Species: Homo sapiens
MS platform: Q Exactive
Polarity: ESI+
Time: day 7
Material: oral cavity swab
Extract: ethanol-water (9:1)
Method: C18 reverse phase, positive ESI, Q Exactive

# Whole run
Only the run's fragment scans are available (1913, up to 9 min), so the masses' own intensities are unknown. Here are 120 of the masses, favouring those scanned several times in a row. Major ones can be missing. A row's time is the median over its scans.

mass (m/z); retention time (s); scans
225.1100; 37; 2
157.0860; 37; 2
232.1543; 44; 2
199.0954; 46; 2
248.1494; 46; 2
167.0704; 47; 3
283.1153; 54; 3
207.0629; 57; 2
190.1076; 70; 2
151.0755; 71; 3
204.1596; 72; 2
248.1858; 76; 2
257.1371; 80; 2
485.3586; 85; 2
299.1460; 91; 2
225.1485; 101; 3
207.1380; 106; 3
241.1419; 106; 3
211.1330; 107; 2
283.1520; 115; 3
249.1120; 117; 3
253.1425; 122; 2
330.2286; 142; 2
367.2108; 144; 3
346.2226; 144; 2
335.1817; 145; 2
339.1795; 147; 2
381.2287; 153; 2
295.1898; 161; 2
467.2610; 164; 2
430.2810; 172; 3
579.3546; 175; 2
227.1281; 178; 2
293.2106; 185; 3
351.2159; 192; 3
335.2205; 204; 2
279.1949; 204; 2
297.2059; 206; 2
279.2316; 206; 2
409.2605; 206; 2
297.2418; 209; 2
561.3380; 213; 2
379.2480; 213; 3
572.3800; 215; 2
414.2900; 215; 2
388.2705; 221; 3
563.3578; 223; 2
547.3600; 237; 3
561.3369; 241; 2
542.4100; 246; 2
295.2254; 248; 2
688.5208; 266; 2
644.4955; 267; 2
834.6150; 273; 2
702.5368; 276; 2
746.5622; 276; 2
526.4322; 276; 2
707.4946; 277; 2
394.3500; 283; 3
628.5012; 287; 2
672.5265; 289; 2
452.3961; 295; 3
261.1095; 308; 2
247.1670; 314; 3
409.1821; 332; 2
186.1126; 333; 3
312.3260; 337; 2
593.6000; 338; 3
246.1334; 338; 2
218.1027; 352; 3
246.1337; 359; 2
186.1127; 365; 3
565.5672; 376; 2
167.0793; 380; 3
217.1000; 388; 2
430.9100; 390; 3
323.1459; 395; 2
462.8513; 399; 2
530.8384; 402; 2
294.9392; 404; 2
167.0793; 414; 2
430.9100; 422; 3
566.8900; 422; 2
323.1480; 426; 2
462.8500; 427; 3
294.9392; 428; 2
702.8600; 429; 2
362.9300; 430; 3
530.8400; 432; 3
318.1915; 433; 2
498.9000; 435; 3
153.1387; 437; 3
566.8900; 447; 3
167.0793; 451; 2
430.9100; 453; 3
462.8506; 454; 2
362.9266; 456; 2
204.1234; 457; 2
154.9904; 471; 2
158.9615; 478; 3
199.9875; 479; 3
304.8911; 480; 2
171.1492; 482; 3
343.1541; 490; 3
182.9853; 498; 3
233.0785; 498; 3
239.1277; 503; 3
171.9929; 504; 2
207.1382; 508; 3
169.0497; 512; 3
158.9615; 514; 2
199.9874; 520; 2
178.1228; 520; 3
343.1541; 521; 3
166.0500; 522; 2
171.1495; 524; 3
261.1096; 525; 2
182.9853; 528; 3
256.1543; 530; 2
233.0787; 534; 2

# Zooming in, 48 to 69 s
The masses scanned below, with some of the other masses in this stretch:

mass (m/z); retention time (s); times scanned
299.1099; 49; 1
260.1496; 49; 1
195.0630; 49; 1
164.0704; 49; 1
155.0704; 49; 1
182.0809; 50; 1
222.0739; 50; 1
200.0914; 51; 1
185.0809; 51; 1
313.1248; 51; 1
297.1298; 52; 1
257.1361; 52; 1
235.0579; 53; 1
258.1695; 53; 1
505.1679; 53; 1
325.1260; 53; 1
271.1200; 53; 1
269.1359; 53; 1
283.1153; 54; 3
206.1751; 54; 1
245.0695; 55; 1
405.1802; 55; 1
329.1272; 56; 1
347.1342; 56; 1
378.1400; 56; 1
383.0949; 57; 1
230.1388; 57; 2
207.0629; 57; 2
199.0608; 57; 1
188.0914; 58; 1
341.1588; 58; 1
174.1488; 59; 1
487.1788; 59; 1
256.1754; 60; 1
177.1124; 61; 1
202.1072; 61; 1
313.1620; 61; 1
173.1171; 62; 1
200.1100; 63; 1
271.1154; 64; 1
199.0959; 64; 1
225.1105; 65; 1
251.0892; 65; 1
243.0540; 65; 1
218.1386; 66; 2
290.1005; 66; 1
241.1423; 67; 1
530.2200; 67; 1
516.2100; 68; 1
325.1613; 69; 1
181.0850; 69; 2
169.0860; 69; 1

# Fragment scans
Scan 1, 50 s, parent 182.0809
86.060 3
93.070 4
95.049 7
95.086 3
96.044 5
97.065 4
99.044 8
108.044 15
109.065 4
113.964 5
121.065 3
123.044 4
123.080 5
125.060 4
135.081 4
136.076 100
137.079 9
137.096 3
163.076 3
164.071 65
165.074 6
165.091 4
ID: C9H12NO3+; most likely C9H11NO3 as [M+H]+. No structure assigned.
Peaks: 164.071 = C9H10NO2+ loss of H2O; 136.076 = C8H10NO+ loss of CH2O2; 125.060 = C7H9O2+ loss of C2H3NO; 108.044 = C6H6NO+ loss of C3H6O2; 99.044 = C5H7O2+ loss of C4H5NO; 96.044 = C5H6NO+ loss of C4H6O2; 95.049 = C6H7O+ loss of C3H5NO2; 93.070 = C7H9+ loss of C2H3NO3

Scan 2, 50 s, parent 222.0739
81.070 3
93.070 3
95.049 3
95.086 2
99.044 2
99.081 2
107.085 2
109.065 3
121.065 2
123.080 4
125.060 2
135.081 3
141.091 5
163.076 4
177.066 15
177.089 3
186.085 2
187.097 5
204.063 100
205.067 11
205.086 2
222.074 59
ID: C9H13NNaO4+; most likely C9H13NO4 as [M+Na]+. No structure assigned. A better scan would help confirm this.
Peaks: 222.074 = C9H13NNaO4+ precursor; 204.063 = C9H11NNaO3+ loss of H2O; 141.091 = C8H13O2+ loss of CNNaO2

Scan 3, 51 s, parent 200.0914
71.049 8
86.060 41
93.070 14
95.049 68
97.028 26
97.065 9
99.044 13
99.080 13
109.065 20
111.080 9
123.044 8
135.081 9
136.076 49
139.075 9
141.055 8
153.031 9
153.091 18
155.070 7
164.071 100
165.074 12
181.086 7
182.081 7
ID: Comes out with scan 2, and together they fit one molecule, C9H13NO4, as [M+Na]+ there and [M+H]+ here. The ion is then C9H14NO4+.
Peaks: 182.081 = C9H12NO3+ loss of H2O; 164.071 = C9H10NO2+ loss of 2 H2O; 155.070 = C8H11O3+ loss of CH3NO; 141.055 = C7H9O3+ loss of C2H5NO; 139.075 = C8H11O2+ loss of CH3NO2; 136.076 = C8H10NO+ loss of CH2O2 + H2O; 123.044 = C7H7O2+ loss of C2H7NO2; 111.080 = C7H11O+ loss of C2H3NO3; 109.065 = C7H9O+ loss of C2H5NO3; 99.080 = C6H11O+ loss of C3H3NO3; 99.044 = C5H7O2+ loss of C4H7NO2; 97.065 = C6H9O+ loss of C3H5NO3; 97.028 = C5H5O2+ loss of C4H9NO2; 95.049 = C6H7O+ loss of C3H7NO3; 93.070 = C7H9+ loss of C2H5NO4; 86.060 = C4H8NO+ loss of C5H6O3; 71.049 = C4H7O+ loss of C5H7NO3

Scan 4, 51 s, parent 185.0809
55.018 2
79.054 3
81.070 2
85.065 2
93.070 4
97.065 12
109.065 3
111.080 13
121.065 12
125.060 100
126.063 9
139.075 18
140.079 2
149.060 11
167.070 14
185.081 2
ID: C9H13O4+; most likely C9H12O4 as [M+H]+. No structure assigned.
Peaks: 185.081 = C9H13O4+ precursor; 167.070 = C9H11O3+ loss of H2O; 149.060 = C9H9O2+ loss of 2 H2O; 139.075 = C8H11O2+ loss of CH2O2; 125.060 = C7H9O2+ loss of C2H4O2; 121.065 = C8H9O+ loss of CH2O2 + H2O; 111.080 = C7H11O+ loss of C2H2O3; 97.065 = C6H9O+ loss of C3H4O3; 93.070 = C7H9+ loss of C2H4O4

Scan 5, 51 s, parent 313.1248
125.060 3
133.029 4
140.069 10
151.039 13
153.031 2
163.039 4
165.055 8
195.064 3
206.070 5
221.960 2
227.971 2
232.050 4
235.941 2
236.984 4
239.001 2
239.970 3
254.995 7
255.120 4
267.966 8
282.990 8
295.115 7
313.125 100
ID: Tentative composition C13H22NaO7+. A better scan would help confirm this.

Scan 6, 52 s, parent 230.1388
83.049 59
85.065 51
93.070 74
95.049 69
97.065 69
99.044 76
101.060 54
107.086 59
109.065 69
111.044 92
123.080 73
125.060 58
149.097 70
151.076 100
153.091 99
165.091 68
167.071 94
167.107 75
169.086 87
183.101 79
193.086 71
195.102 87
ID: C11H20NO4+; most likely C11H16O4 as [M+NH4]+. No structure assigned.
Peaks: 195.102 = C11H15O3+ loss of H2O + NH3; 183.101 = C10H15O3+ loss of CH5NO; 169.086 = C9H13O3+ loss of C2H7NO; 167.107 = C10H15O2+ loss of CH5NO2; 167.071 = C9H11O3+; 165.091 = C10H13O2+; 153.091 = C9H13O2+ loss of C2H7NO2; 151.076 = C9H11O2+; 149.097 = C10H13O+; 125.060 = C7H9O2+ loss of C4H11NO2; 111.044 = C6H7O2+ loss of C5H13NO2; 109.065 = C7H9O+ loss of C4H11NO3; 107.086 = C8H11+ loss of C3H9NO4; 101.060 = C5H9O2+ loss of C6H11NO2; 99.044 = C5H7O2+ loss of C6H13NO2; 97.065 = C6H9O+ loss of C5H11NO3; 95.049 = C6H7O+ loss of C5H13NO3; 93.070 = C7H9+ loss of C4H11NO4; 85.065 = C5H9O+ loss of C6H11NO3; 83.049 = C5H7O+ loss of C6H13NO3

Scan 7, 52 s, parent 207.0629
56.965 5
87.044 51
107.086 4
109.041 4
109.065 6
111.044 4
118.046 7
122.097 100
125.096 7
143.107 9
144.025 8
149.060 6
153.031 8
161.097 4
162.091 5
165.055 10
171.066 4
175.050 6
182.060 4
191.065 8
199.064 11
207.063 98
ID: Ion formula C9H12NaO4+; adduct and structure open. This ion alone may not settle the call.

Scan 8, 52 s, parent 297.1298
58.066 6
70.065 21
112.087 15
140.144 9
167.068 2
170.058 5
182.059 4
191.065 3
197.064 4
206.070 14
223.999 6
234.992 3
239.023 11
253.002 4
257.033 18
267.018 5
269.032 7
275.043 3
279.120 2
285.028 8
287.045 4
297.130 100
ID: Fragments with one fitting formula: 112.087 C5H10N3+, 70.065 C4H8N+, 58.066 C3H8N+.

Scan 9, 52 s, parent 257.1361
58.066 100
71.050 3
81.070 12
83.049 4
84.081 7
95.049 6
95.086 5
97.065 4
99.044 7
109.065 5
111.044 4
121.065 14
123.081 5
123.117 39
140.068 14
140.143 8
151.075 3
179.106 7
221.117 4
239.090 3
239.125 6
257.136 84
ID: Fragments with one fitting formula: 84.081 C5H10N+, 81.070 C6H9+, 58.066 C3H8N+.

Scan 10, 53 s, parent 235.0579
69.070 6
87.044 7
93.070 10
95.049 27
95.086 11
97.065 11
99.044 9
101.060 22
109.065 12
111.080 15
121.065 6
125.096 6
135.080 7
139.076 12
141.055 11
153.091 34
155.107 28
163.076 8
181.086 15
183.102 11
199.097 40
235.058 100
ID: Ion formula C10H12NaO5+; adduct and structure open. This ion alone may not settle the call.
Peaks: 235.058 = C10H12NaO5+ precursor; 141.055 = C7H9O3+ loss of C3H3NaO2; 139.076 = C8H11O2+ loss of C2HNaO3; 121.065 = C8H9O+ loss of C2H3NaO4; 111.080 = C7H11O+ loss of C3HNaO4; 109.065 = C7H9O+ loss of C3H3NaO4; 101.060 = C5H9O2+ loss of C5H3NaO3; 99.044 = C5H7O2+ loss of C5H5NaO3; 97.065 = C6H9O+ loss of C4H3NaO4; 95.086 = C7H11+ loss of C3HNaO5; 95.049 = C6H7O+ loss of C4H5NaO4; 93.070 = C7H9+ loss of C3H3NaO5; 87.044 = C4H7O2+ loss of C6H5NaO3; 69.070 = C5H9+ loss of C5H3NaO5

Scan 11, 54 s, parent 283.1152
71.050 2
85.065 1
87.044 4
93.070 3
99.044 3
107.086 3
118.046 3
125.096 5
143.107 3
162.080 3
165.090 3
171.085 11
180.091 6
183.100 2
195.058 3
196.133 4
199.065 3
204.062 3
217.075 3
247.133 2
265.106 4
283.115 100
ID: Mass differences fit H2O to 265.106. Fragments with one fitting formula: 107.086 C8H11+, 99.044 C5H7O2+, 93.070 C7H9+, 87.044 C4H7O2+, 85.065 C5H9O+, 71.050 C4H7O+.

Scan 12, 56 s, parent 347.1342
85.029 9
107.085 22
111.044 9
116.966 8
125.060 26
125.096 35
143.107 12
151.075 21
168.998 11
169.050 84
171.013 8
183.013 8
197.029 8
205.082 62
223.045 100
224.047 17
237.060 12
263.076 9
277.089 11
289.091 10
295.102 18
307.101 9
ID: Tentative composition C15H23O9+.
Peaks: 295.102 = C11H19O9+ loss of C4H4; 289.091 = C12H17O8+ loss of C3H6O; 263.076 = C10H15O8+ loss of C5H8O; 237.060 = C8H13O8+ loss of C7H10O; 223.045 = C7H11O8+ loss of C8H12O; 197.029 = C5H9O8+ loss of C10H14O; 183.013 = C4H7O8+ loss of C11H16O; 169.050 = C8H9O4+ loss of C7H14O5; 151.075 = C9H11O2+ loss of C6H12O7; 143.107 = C8H15O2+; 125.060 = C7H9O2+; 111.044 = C6H7O2+; 107.085 = C8H11+; 85.029 = C4H5O2+

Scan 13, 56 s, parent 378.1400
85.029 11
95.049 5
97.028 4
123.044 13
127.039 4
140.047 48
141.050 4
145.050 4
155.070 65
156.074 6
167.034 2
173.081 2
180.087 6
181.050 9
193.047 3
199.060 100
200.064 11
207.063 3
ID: Glucosyringic acid, COc1cc(C(=O)O)cc(OC)c1OC1OC(CO)C(O)C(O)C1O or a close isomer (C15H20O10, [M+NH4]+). Likely class: Tannins.
Candidates for C15H20O10 [M+NH4]+, with the chance of each: 0.40 Glucosyringic acid, COc1cc(C(=O)O)cc(OC)c1OC1OC(CO)C(O)C(O)C1O; 0.12 Benzoic acid + 1O, 2MeO, O-Hex, COc1cc(C(=O)OC2OC(CO)C(O)C(O)C2O)cc(OC)c1O; 0.48 not listed
Peaks: 199.060 = C9H11O5+ loss of C6H13NO5; 181.050 = C9H9O4+ loss of C6H15NO6; 180.087 = C6H14NO5+ loss of C9H10O5; 155.070 = C8H11O3+; 145.050 = C6H9O4+; 140.047 = C7H8O3+•; 123.044 = C7H7O2+; 95.049 = C6H7O+; 85.029 = C4H5O2+

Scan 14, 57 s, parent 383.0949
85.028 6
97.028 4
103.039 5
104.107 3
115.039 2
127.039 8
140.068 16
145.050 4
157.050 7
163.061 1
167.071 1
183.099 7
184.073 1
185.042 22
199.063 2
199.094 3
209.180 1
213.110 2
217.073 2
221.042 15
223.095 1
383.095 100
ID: Comes out with scan 13, and the two masses fit one molecule, C15H20O10, as [M+NH4]+ there and [M+Na]+ here. So this ion is probably C15H20NaO10+.
Candidates for C15H20O10 [M+Na]+, with the chance of each: 0.06 Glucosyringic acid, COc1cc(C(=O)O)cc(OC)c1OC1OC(CO)C(O)C(O)C1O; 0.04 Benzoic acid + 1O, 2MeO, O-Hex, COc1cc(C(=O)OC2OC(CO)C(O)C(O)C2O)cc(OC)c1O; 0.90 not listed
Peaks: 383.095 = C15H20NaO10+ precursor; 223.095 = C10H16NaO4+ loss of C5H4O6; 221.042 = C9H10NaO5+ loss of C6H10O5; 199.094 = C8H16NaO4+ loss of C7H4O6; 185.042 = C6H10NaO5+ loss of C9H10O5; 183.099 = C8H16NaO3+ loss of C7H4O7; 167.071 = C9H11O3+; 163.061 = C6H11O5+; 157.050 = C7H9O4+; 145.050 = C6H9O4+; 127.039 = C6H7O3+; 115.039 = C5H7O3+; 103.039 = C4H7O3+; 97.028 = C5H5O2+; 85.028 = C4H5O2+

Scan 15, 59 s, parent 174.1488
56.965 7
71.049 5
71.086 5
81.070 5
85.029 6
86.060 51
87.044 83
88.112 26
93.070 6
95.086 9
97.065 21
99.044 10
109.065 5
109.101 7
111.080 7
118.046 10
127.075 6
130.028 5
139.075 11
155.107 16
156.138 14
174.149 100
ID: C9H20NO2+; most likely C9H19NO2 as [M+H]+. No structure assigned.
Candidates for C9H19NO2 [M+H]+, with the chance of each: 0.37 4-(pentylamino)butanoic acid, CCCCCNCCCC(=O)O; 0.05 4-(3-methylbutylamino)butanoic acid, CC(C)CCNCCCC(=O)O; 0.04 4-(2-methylbutylamino)butanoic acid, CCC(C)CNCCCC(=O)O; 0.54 not listed
Peaks: 174.149 = C9H20NO2+ precursor; 156.138 = C9H18NO+ loss of H2O; 111.080 = C7H11O+; 109.101 = C8H13+; 97.065 = C6H9O+; 95.086 = C7H11+; 93.070 = C7H9+; 88.112 = C5H14N+ loss of C4H6O2; 87.044 = C4H7O2+ loss of C5H13N; 86.060 = C4H8NO+ loss of C5H12O; 85.029 = C4H5O2+; 81.070 = C6H9+; 71.086 = C5H11+ loss of C4H9NO2; 71.049 = C4H7O+ loss of C5H13NO

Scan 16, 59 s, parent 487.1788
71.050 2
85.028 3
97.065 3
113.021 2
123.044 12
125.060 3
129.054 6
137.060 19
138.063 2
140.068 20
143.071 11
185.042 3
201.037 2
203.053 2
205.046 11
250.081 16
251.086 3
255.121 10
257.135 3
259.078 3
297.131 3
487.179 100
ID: Fragments with one fitting formula: 143.071 C7H11O3+, 125.060 C7H9O2+, 97.065 C6H9O+, 85.028 C4H5O2+, 71.050 C4H7O+.

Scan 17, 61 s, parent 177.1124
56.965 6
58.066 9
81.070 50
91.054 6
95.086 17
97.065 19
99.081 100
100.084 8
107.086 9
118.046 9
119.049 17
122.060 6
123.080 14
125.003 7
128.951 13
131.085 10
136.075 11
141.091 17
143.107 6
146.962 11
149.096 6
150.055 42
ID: C8H17O4+; most likely C8H16O4 as [M+H]+. No structure assigned.
Peaks: 141.091 = C8H13O2+ loss of 2 H2O; 99.081 = C6H11O+ loss of C2H6O3; 97.065 = C6H9O+; 95.086 = C7H11+; 91.054 = C7H7+; 81.070 = C6H9+

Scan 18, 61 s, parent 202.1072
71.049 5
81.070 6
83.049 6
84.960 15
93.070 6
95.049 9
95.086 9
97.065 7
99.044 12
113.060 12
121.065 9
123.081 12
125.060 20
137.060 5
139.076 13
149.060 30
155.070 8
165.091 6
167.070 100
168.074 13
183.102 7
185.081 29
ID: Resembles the [M+NH4]+ spectrum of 2-((1S)-1-Hydroxypentyl)-4-methoxy-2,3-dihydropyran-6-one (CCCCC(O)C1CC(OC)=CC(=O)O1, m/z 232.1543); the precursor differs by -C2H6. 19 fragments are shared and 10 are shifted. That gives C9H12O4 ([M+NH4]+). The link is tentative.
Peaks: 185.081 = C9H13O4+ loss of NH3; 167.070 = C9H11O3+ loss of H2O + NH3; 149.060 = C9H9O2+ loss of 2 H2O + NH3; 139.076 = C8H11O2+ loss of CH5NO2; 137.060 = C8H9O2+; 125.060 = C7H9O2+ loss of C2H7NO2; 121.065 = C8H9O+; 113.060 = C6H9O2+ loss of C3H7NO2; 97.065 = C6H9O+ loss of C3H7NO3; 95.086 = C7H11+ loss of C2H5NO4; 95.049 = C6H7O+ loss of C3H9NO3; 83.049 = C5H7O+ loss of C4H9NO3; 81.070 = C6H9+ loss of C3H7NO4; 71.049 = C4H7O+ loss of C5H9NO3

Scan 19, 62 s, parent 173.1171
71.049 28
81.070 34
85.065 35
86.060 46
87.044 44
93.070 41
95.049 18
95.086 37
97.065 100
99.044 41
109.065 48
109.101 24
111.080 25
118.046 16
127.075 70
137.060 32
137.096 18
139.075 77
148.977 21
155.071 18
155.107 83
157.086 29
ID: C9H17O3+; most likely C9H16O3 as [M+H]+. No structure assigned.
Peaks: 157.086 = C8H13O3+ loss of CH4; 155.107 = C9H15O2+ loss of H2O; 139.075 = C8H11O2+; 137.096 = C9H13O+ loss of 2 H2O; 127.075 = C7H11O2+ loss of C2H6O; 111.080 = C7H11O+ loss of C2H6O2; 109.101 = C8H13+ loss of CH2O2 + H2O; 109.065 = C7H9O+; 99.044 = C5H7O2+ loss of C4H10O; 97.065 = C6H9O+ loss of C3H8O2; 95.086 = C7H11+ loss of C2H6O3; 95.049 = C6H7O+; 93.070 = C7H9+; 87.044 = C4H7O2+ loss of C5H10O; 85.065 = C5H9O+ loss of C4H8O2; 81.070 = C6H9+ loss of C3H8O3; 71.049 = C4H7O+ loss of C5H10O2

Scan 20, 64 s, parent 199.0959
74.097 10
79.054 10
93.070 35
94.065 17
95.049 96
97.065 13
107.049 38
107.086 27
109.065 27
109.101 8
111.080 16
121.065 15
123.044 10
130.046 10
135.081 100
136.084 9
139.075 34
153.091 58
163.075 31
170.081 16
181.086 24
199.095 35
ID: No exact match. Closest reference: Hydroxyphenyllactic acid, O=C(O)C(O)Cc1ccc(O)cc1 ([M+H]+ 183.0652), shifted by +16.0313 (+CH4). (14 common, 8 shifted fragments) Likely C10H14O4, observed as [M+H]+. The link is tentative.
Peaks: 199.095 = C10H15O4+ precursor; 181.086 = C10H13O3+ loss of H2O; 163.075 = C10H11O2+ loss of 2 H2O; 153.091 = C9H13O2+ loss of CH2O2; 139.075 = C8H11O2+ loss of C2H4O2; 123.044 = C7H7O2+ loss of C3H8O2; 121.065 = C8H9O+ loss of C2H6O3; 111.080 = C7H11O+ loss of C3H4O3; 109.101 = C8H13+ loss of C2H2O4; 109.065 = C7H9O+ loss of C3H6O3; 107.086 = C8H11+ loss of C2H4O4; 107.049 = C7H7O+ loss of C3H8O3; 97.065 = C6H9O+ loss of C4H6O3; 95.049 = C6H7O+ loss of C4H8O3; 93.070 = C7H9+ loss of C3H6O4; 79.054 = C6H7+ loss of C4H8O4

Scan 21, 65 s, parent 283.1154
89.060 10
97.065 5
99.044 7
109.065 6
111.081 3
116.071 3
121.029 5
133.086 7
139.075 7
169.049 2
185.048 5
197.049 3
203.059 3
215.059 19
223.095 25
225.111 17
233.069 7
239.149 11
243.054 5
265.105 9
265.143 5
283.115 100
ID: Ion formula C12H20NaO6+; adduct and structure open.
Peaks: 283.115 = C12H20NaO6+ precursor; 265.105 = C12H18NaO5+ loss of H2O; 225.111 = C10H18NaO4+ loss of C2H2O2; 223.095 = C10H16NaO4+ loss of C2H4O2; 169.049 = C8H9O4+; 139.075 = C8H11O2+ loss of C4H9NaO4; 133.086 = C6H13O3+ loss of C6H7NaO3; 121.029 = C7H5O2+; 111.081 = C7H11O+ loss of C5H9NaO5; 109.065 = C7H9O+ loss of C5H11NaO5; 99.044 = C5H7O2+ loss of C7H13NaO4; 97.065 = C6H9O+ loss of C6H11NaO5; 89.060 = C4H9O2+ loss of C8H11NaO4

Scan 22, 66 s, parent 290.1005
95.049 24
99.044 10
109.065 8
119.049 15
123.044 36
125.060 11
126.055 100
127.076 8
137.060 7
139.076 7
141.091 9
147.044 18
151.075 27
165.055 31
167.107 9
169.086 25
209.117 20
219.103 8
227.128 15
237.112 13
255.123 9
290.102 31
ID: Tentative composition C13H17NNaO5+. This ion alone may not settle the call.
Peaks: 290.102 = C13H17NNaO5+ precursor; 237.112 = C13H17O4+ loss of NNaO; 219.103 = C13H15O3+ loss of H2NNaO2; 209.117 = C12H17O3+ loss of CNNaO2; 169.086 = C9H13O3+ loss of C4H4NNaO2; 167.107 = C10H15O2+ loss of C3H2NNaO3; 165.055 = C9H9O3+ loss of C4H8NNaO2; 151.075 = C9H11O2+ loss of C4H6NNaO3; 147.044 = C9H7O2+ loss of C4H10NNaO3; 141.091 = C8H13O2+ loss of C5H4NNaO3; 139.076 = C8H11O2+ loss of C5H6NNaO3; 137.060 = C8H9O2+ loss of C5H8NNaO3; 127.076 = C7H11O2+ loss of C6H6NNaO3; 126.055 = C6H8NO2+ loss of C7H9NaO3; 125.060 = C7H9O2+ loss of C6H8NNaO3; 123.044 = C7H7O2+ loss of C6H10NNaO3; 119.049 = C8H7O+ loss of C5H10NNaO4; 109.065 = C7H9O+ loss of C6H8NNaO4; 99.044 = C5H7O2+ loss of C8H10NNaO3; 95.049 = C6H7O+ loss of C7H10NNaO4

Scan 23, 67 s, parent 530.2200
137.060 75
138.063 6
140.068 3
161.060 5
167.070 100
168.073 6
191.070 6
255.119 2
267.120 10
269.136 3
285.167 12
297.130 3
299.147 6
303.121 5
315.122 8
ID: C24H36NO12+; most likely C24H32O12 as [M+NH4]+. No structure assigned.
Peaks: 191.070 = C11H11O3+; 167.070 = C9H11O3+; 161.060 = C10H9O2+; 137.060 = C8H9O2+

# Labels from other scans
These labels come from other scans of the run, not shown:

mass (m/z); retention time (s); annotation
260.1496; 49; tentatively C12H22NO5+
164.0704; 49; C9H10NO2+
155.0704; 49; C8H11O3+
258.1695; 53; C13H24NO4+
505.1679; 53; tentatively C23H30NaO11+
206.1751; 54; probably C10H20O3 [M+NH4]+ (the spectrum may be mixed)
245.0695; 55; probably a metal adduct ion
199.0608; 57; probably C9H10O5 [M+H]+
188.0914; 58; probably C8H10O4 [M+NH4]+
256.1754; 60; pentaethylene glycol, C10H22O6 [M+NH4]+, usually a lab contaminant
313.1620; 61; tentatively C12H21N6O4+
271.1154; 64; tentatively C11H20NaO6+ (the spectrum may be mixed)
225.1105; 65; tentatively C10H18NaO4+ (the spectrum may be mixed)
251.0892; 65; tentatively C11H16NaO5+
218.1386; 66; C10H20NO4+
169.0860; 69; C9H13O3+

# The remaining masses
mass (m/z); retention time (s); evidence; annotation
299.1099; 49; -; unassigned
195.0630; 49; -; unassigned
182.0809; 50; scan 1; probably C9H11NO3 [M+H]+
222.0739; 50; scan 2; probably C9H13NO4 [M+Na]+
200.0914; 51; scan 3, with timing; probably [M+H]+ of the molecule that gives 222.0739 (C9H13NO4)
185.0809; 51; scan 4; probably C9H12O4 [M+H]+
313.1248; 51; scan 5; tentatively C13H22NaO7+
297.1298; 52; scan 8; unassigned
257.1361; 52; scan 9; unassigned
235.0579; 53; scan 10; probably C10H12NaO5+
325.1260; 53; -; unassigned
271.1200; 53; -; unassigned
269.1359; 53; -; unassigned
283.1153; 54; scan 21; C12H20NaO6+
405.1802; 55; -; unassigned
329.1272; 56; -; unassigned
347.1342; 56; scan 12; tentatively C15H23O9+
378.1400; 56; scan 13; Glucosyringic acid or an isomer, C15H20O10 [M+NH4]+
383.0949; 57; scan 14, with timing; probably [M+Na]+ of the molecule that gives 378.1400 (Glucosyringic acid or an isomer)
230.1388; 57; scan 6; probably C11H16O4 [M+NH4]+
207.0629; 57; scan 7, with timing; probably [M+Na]+ of the molecule that gives 202.1072 (C9H12O4)
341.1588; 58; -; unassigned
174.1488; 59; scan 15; probably C9H19NO2 [M+H]+
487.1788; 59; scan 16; unassigned
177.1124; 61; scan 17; probably C8H16O4 [M+H]+
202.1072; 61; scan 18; probably C9H12O4 [M+NH4]+
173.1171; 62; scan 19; probably C9H16O3 [M+H]+
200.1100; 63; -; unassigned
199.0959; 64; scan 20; probably C10H14O4 [M+H]+
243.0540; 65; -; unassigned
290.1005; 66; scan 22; tentatively C13H17NNaO5+
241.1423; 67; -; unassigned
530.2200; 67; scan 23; probably C24H32O12 [M+NH4]+
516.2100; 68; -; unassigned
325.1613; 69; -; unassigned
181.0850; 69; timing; probably [M+H-H2O]+ of the molecule that gives 199.0959 (C10H14O4)

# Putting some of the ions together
- At 50 s, 2 masses probably come from one molecule, C9H13NO4: 222.0739 [M+Na]+ and 200.0914 [M+H]+.
- At 56 s, 2 masses probably come from one molecule, Glucosyringic acid or an isomer (C15H20O10): 378.1400 [M+NH4]+ and 383.0949 [M+Na]+.
- At 61 s, 2 masses probably come from one molecule, C9H12O4: 202.1072 [M+NH4]+ and 207.0629 [M+Na]+.
- At 64 s, 2 masses probably come from one molecule, C10H14O4: 199.0959 [M+H]+ and 181.0850 [M+H-H2O]+.